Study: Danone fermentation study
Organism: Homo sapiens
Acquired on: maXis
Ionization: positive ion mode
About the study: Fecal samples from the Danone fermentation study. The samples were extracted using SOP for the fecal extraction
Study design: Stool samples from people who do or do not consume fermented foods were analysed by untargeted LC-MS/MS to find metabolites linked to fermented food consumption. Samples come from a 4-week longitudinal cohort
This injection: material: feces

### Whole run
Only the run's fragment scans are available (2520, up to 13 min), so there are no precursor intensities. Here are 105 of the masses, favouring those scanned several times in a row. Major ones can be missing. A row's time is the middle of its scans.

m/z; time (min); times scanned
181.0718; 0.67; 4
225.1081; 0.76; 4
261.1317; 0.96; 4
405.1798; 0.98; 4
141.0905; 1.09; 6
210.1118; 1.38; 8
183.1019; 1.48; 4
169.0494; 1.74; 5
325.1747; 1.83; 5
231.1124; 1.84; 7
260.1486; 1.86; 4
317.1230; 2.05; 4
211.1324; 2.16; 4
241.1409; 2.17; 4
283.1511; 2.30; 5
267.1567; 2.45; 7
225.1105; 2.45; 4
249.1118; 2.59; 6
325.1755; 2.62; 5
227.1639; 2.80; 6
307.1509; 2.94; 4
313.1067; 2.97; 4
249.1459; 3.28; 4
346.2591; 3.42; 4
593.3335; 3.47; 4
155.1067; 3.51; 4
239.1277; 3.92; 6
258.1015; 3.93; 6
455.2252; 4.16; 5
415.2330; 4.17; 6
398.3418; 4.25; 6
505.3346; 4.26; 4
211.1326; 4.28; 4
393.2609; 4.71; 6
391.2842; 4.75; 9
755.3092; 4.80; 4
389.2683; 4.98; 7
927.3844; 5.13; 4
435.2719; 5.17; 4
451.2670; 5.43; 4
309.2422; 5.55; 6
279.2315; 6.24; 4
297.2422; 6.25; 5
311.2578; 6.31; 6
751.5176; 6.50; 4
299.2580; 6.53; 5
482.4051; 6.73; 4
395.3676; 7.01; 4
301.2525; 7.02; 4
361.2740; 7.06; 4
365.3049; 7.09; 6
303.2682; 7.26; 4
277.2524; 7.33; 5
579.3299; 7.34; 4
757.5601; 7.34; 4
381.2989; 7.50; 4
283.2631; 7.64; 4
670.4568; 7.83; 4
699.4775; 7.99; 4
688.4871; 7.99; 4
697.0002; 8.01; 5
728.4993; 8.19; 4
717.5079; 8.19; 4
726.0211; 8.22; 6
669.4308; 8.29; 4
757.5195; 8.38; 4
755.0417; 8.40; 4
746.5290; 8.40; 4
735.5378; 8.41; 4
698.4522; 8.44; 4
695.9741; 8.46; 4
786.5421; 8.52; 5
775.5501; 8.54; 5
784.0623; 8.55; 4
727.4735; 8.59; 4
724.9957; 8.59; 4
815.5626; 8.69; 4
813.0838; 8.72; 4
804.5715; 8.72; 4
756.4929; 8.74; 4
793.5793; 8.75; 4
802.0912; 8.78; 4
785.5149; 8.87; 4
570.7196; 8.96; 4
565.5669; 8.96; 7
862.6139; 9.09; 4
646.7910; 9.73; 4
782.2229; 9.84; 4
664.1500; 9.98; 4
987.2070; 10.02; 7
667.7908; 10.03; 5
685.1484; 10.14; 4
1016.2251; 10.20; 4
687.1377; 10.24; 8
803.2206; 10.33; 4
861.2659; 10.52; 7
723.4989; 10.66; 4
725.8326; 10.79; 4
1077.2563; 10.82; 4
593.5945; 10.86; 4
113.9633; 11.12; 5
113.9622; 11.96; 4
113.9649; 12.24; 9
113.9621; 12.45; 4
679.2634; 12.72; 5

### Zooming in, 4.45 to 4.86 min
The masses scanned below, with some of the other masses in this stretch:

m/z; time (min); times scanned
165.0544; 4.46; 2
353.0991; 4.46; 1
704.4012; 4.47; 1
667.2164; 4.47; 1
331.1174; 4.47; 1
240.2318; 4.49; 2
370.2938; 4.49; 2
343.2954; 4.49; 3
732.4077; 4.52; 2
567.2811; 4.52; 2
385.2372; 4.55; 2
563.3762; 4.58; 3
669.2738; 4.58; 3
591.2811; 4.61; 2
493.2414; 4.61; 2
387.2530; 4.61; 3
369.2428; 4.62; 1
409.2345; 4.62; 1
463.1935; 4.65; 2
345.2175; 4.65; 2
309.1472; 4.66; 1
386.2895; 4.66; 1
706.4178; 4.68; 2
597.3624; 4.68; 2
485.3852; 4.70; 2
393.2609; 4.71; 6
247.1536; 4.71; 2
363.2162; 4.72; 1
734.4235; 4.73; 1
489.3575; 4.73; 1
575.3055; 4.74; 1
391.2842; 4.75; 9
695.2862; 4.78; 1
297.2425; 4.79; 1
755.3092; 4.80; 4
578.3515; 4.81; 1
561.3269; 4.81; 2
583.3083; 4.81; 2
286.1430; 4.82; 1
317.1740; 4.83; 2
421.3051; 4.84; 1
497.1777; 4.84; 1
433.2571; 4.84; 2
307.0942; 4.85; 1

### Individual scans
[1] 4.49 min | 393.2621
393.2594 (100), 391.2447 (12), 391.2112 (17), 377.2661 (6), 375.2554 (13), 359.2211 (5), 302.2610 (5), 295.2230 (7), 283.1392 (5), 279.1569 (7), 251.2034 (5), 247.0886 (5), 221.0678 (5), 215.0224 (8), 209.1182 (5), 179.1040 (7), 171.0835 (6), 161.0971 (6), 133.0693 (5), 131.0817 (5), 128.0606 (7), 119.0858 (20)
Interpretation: Low-mass fragments fit 119.0858 C9H11+.

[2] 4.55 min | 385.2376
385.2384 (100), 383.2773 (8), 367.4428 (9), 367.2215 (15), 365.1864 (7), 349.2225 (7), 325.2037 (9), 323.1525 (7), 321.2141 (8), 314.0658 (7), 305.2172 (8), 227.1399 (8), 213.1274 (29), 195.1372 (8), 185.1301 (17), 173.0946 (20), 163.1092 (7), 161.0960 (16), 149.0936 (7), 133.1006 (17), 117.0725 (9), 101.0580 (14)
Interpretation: Ion formula C24H33O4+; adduct and structure open.

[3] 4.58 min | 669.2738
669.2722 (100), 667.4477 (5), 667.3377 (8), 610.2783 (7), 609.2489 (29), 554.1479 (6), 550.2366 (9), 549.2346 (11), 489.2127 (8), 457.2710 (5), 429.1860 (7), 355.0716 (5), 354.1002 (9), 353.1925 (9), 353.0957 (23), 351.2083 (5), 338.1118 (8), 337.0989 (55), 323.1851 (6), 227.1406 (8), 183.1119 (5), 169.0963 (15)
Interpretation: Best ion formula, uncertain: C30H46NaO15+. This scan alone may not settle the call. Confidence 0.80.
Peak assignments: m/z 669.2722 C30H46NaO15+ (precursor); m/z 609.2489 C28H42NaO13+; m/z 550.2366 C26H39NaO11+•; m/z 549.2346 C28H37O11+; m/z 429.1860 C22H30NaO7+; m/z 353.1925 C17H30NaO6+; m/z 323.1851 C18H27O5+; m/z 227.1406 C14H20NaO+

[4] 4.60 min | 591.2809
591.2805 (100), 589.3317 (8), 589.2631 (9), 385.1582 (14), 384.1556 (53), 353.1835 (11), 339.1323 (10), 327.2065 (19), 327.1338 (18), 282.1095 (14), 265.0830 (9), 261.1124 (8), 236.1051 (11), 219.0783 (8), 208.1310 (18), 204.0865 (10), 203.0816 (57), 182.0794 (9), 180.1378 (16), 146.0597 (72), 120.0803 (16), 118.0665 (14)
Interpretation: Best ion formula, uncertain: C32H39N4O7+. Confidence 0.54.
Peak assignments: m/z 591.2805 C32H39N4O7+ (precursor); m/z 384.1556 C20H22N3O5+; m/z 353.1835 C18H27NO6+•; m/z 339.1323 C19H19N2O4+; m/z 327.2065 C20H27N2O2+; m/z 327.1338 C18H19N2O4+; m/z 265.0830 C15H11N3O2+•; m/z 236.1051 C14H12N4+•; m/z 219.0783 C14H9N3+•; m/z 203.0816 C11H11N2O2+; m/z 182.0794 C7H10N4O2+•; m/z 180.1378 C11H18NO+; m/z 146.0597 C9H8NO+; m/z 120.0803 C8H10N+

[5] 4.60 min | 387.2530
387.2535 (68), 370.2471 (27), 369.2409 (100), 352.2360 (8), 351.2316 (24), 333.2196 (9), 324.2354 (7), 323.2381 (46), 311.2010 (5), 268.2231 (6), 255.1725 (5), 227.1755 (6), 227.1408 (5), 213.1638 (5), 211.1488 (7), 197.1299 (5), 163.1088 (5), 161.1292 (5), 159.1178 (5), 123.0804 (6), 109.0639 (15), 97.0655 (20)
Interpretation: Ion formula C24H35O4+; adduct and structure open. This scan alone may not settle the call. Confidence 0.97.
Chance of each structure for C24H34O4 [M+H]+: 3,12-Dioxochol-4-en-24-oic Acid, CC(CCC(=O)O)C1CCC2C3CCC4=CC(=O)CCC4(C)C3CC(=O)C12C (0.06); 1,7-Dioxo-5beta-chol-2-en-24-oic acid, CC(CCC(=O)O)C1CCC2C3C(=O)CC4CC=CC(=O)C4(C)C3CCC12C (0.03); 7,12-Dioxochol-5-en-24-oic Acid, CC(CCC(=O)O)C1CCC2C3C(=O)C=C4CCCCC4(C)C3CC(=O)C12C (0.03); something else (0.88)
Peak assignments: m/z 387.2535 C24H35O4+ (precursor); m/z 369.2409 C24H33O3+; m/z 351.2316 C24H31O2+; m/z 333.2196 C24H29O+; m/z 311.2010 C21H27O2+; m/z 213.1638 C16H21+; m/z 123.0804 C8H11O+; m/z 109.0639 C7H9O+; m/z 97.0655 C6H9O+

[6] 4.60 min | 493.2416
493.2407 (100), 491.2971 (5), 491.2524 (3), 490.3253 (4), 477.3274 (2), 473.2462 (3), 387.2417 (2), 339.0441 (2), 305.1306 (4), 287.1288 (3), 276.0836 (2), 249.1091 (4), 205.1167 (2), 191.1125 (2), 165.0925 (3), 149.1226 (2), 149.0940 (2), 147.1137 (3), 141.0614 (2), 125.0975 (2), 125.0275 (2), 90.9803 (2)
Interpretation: Best ion formula, uncertain: C24H38NaO9+. This ion alone may not settle the call.

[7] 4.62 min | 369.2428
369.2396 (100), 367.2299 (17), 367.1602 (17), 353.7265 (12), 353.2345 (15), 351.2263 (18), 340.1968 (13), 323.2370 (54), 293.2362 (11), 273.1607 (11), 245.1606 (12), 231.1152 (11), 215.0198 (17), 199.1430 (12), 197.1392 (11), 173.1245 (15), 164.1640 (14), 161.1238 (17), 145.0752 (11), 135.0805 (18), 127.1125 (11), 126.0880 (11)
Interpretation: Best ion formula, uncertain: C24H33O3+.

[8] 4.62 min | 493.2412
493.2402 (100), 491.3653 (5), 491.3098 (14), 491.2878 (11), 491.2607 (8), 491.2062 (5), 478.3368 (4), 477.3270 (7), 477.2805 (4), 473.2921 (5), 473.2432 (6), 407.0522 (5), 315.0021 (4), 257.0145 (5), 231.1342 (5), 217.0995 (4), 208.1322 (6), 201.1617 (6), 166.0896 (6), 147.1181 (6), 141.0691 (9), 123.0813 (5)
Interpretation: Best ion formula, uncertain: C24H38NaO9+. This ion alone may not settle the call.

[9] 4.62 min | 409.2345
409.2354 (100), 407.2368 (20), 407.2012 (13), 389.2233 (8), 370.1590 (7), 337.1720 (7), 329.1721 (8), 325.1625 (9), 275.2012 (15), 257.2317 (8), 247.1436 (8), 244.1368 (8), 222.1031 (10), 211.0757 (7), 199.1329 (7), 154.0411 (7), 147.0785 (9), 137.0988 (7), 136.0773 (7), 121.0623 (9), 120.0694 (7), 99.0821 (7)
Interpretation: Best ion formula, uncertain: C24H34NaO4+.

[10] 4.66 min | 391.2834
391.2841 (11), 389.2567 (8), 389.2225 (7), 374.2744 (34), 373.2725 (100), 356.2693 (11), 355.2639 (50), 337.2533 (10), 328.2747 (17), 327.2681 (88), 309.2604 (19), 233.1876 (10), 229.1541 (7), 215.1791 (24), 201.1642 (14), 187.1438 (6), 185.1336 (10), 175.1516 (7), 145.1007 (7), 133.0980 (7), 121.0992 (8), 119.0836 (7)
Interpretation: Tentatively 12-Ketolithocholic acid, CC(CCC(=O)O)C1CCC2C3CCC4CC(O)CCC4(C)C3CC(=O)C12C (C24H38O4, [M+H]+). Confidence 0.56. Likely class: Steroids and steroid derivatives.
Chance of each structure for C24H38O4 [M+H]+: 12-Ketolithocholic acid, CC(CCC(=O)O)C1CCC2C3CCC4CC(O)CCC4(C)C3CC(=O)C12C (0.56); CC(CCC(=O)O)C1CCC2C3CCC4CCCCC4(C)C3C(=O)C(O)C12C (0.07); 3beta-Hydroxy-11-oxo-5beta-cholan-24-oic Acid, CC(CCC(=O)O)C1CCC2C3CCC4CC(O)CCC4(C)C3C(=O)CC12C (0.04); 3a,7k-chenodeoxy-cholic-acid, CC(CCC(=O)O)C1CCC2C3C(=O)CC4CC(O)CCC4(C)C3CCC12C (0.04); 7beta-Hydroxy-12-oxo-5beta-cholan-24-oic Acid, CC(CCC(=O)O)C1CCC2C3C(O)CC4CCCCC4(C)C3CC(=O)C12C (0.04); something else (0.25)
Peak assignments: m/z 391.2841 C24H39O4+ (precursor); m/z 373.2725 C24H37O3+; m/z 355.2639 C24H35O2+; m/z 337.2533 C24H33O+; m/z 328.2747 C23H36O+•; m/z 327.2681 C23H35O+; m/z 215.1791 C16H23+; m/z 201.1642 C15H21+; m/z 145.1007 C11H13+

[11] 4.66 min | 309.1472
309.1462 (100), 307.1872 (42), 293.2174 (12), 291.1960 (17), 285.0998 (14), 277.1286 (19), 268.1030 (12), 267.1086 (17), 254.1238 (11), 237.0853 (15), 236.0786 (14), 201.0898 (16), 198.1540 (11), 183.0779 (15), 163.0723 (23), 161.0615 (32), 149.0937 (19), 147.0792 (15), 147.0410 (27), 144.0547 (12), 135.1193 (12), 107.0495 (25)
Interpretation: Ion formula C20H21O3+; adduct and structure open. This scan alone may not settle the call. Some main peaks are unassigned, so the spectrum may be mixed.

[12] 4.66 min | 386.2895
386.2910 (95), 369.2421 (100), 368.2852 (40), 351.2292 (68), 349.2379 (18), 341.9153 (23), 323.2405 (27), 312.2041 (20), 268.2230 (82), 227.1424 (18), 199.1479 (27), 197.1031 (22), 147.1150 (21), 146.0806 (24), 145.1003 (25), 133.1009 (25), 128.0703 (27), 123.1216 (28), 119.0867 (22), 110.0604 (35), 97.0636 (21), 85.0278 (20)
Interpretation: Ion formula C21H40NO5+; adduct and structure open. This scan alone may not settle the call. Some main peaks are unassigned, so the spectrum may be mixed.

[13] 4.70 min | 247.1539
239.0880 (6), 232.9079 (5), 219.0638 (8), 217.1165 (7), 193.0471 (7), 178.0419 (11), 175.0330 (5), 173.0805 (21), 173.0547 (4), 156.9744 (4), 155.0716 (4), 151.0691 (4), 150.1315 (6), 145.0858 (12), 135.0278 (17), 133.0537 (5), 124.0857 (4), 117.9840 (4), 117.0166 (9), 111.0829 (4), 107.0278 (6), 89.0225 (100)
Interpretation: Ion C12H23O5+, likely [M+H]+ of C12H22O5; structure open. Confidence 0.78.
Chance of each structure for C12H22O5 [M+H]+: dibutyl (s)-malate, CCCCOC(=O)CC(O)C(=O)OCCCC (0.35); something else (0.65)
Peak assignments: m/z 173.0805 C8H13O4+; m/z 145.0858 C7H13O3+; m/z 135.0278 C4H7O5+; m/z 89.0225 C3H5O3+

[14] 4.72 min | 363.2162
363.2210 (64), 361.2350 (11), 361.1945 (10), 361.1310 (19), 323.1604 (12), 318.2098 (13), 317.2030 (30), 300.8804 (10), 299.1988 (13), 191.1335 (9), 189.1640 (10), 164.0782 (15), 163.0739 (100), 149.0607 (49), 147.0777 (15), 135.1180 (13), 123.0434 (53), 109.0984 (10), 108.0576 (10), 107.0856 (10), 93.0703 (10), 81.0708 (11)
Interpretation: Precursor loses CH2O2 + H2O to 299.1988. Low-mass fragments fit 107.0856 C8H11+, 93.0703 C7H9+.

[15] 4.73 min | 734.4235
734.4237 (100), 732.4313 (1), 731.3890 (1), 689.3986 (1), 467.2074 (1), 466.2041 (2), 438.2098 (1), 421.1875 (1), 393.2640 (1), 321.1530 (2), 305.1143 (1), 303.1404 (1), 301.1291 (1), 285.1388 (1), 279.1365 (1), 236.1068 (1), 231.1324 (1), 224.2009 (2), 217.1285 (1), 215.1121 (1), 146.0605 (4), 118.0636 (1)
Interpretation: Precursor loses CH3NO to 689.3986.

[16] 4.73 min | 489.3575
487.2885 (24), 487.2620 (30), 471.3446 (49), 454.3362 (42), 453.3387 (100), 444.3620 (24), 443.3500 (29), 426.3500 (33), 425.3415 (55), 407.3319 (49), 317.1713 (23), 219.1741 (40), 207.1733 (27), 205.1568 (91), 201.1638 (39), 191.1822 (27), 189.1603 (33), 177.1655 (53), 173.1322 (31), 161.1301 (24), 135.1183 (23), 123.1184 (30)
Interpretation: Ion formula C30H49O5+; adduct and structure open. This scan alone may not settle the call.

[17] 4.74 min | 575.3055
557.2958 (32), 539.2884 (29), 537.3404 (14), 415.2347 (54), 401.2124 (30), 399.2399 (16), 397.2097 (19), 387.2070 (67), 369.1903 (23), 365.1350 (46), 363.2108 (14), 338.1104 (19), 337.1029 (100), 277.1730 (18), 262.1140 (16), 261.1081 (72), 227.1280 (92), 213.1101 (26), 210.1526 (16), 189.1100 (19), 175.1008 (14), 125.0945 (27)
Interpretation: Best ion formula, uncertain: C28H47O12+. This scan alone may not settle the call. Some main peaks are unassigned, so the spectrum may be mixed.

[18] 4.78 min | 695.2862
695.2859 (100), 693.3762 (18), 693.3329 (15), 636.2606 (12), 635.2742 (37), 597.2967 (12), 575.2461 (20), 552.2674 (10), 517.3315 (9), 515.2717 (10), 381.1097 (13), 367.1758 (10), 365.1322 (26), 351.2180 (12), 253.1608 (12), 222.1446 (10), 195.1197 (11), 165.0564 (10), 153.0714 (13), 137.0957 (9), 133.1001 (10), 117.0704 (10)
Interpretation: Ion formula C32H48NaO15+; adduct and structure open. This scan alone may not settle the call.

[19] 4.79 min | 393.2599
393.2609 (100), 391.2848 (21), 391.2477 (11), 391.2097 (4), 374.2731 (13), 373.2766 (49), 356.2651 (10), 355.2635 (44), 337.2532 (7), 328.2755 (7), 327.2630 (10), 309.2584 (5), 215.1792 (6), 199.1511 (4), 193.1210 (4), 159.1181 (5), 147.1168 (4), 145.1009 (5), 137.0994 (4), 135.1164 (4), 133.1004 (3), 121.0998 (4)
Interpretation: Low-mass fragments fit 147.1168 C11H15+, 145.1009 C11H13+, 135.1164 C10H15+, 133.1004 C10H13+.

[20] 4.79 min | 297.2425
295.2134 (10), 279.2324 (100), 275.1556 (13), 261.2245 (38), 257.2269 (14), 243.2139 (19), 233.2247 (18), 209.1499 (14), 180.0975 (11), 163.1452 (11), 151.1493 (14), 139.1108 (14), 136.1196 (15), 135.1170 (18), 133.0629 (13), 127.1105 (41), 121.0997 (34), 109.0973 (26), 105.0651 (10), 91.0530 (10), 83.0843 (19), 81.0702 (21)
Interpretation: Ion formula C18H33O3+; adduct and structure open.

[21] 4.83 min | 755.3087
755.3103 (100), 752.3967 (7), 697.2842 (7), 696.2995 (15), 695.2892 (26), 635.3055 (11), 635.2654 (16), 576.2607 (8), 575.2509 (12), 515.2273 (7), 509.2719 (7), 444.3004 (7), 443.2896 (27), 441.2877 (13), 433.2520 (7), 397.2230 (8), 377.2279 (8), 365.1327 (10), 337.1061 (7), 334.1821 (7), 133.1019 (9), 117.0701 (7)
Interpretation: Best ion formula, uncertain: C34H52NaO17+. Confidence 0.83.
Peak assignments: m/z 755.3103 C34H52NaO17+ (precursor); m/z 696.2995 C34H48O15+•; m/z 443.2896 C29H40NaO2+; m/z 397.2230 C21H33O7+; m/z 377.2279 C20H34NaO5+; m/z 365.1327 C29H17+; m/z 337.1061 C20H17O5+; m/z 117.0701 C9H9+

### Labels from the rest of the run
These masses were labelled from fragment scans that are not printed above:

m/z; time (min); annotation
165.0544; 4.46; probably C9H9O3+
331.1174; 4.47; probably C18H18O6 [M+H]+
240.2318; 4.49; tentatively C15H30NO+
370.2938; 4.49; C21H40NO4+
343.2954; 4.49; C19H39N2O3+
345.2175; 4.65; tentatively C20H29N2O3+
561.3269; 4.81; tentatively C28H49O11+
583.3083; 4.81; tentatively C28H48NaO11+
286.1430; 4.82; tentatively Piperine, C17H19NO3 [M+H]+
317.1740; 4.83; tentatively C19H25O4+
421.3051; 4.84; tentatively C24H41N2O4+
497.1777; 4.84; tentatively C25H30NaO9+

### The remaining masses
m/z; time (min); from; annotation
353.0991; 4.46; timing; probably [M+Na]+ of the molecule that gives 331.1174 (C18H18O6)
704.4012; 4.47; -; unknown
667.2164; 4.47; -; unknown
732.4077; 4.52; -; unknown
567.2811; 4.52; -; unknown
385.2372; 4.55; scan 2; probably C24H33O4+
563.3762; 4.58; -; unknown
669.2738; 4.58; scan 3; tentatively C30H46NaO15+
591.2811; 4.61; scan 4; tentatively C32H39N4O7+
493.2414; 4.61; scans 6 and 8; tentatively C24H38NaO9+
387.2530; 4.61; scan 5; probably C24H35O4+
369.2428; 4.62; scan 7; tentatively C24H33O3+
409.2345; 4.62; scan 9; tentatively C24H34NaO4+
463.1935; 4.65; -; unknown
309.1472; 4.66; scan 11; probably C20H21O3+ (the spectrum may be mixed)
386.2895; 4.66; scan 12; probably C21H40NO5+ (the spectrum may be mixed)
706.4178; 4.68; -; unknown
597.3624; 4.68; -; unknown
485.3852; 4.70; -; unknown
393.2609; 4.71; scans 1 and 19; unknown
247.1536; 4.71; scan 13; probably C12H22O5 [M+H]+
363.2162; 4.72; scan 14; unknown
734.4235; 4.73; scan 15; unknown
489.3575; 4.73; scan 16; probably C30H49O5+
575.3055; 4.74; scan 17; tentatively C28H47O12+ (the spectrum may be mixed)
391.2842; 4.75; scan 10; tentatively 12-Ketolithocholic acid, C24H38O4 [M+H]+
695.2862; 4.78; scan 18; probably C32H48NaO15+
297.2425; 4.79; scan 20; probably C18H33O3+
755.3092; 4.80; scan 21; tentatively C34H52NaO17+
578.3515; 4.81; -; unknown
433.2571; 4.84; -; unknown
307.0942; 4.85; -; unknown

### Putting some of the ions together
- At 4.47 min, 2 masses probably come from one molecule, C18H18O6: 331.1174 [M+H]+ and 353.0991 [M+Na]+.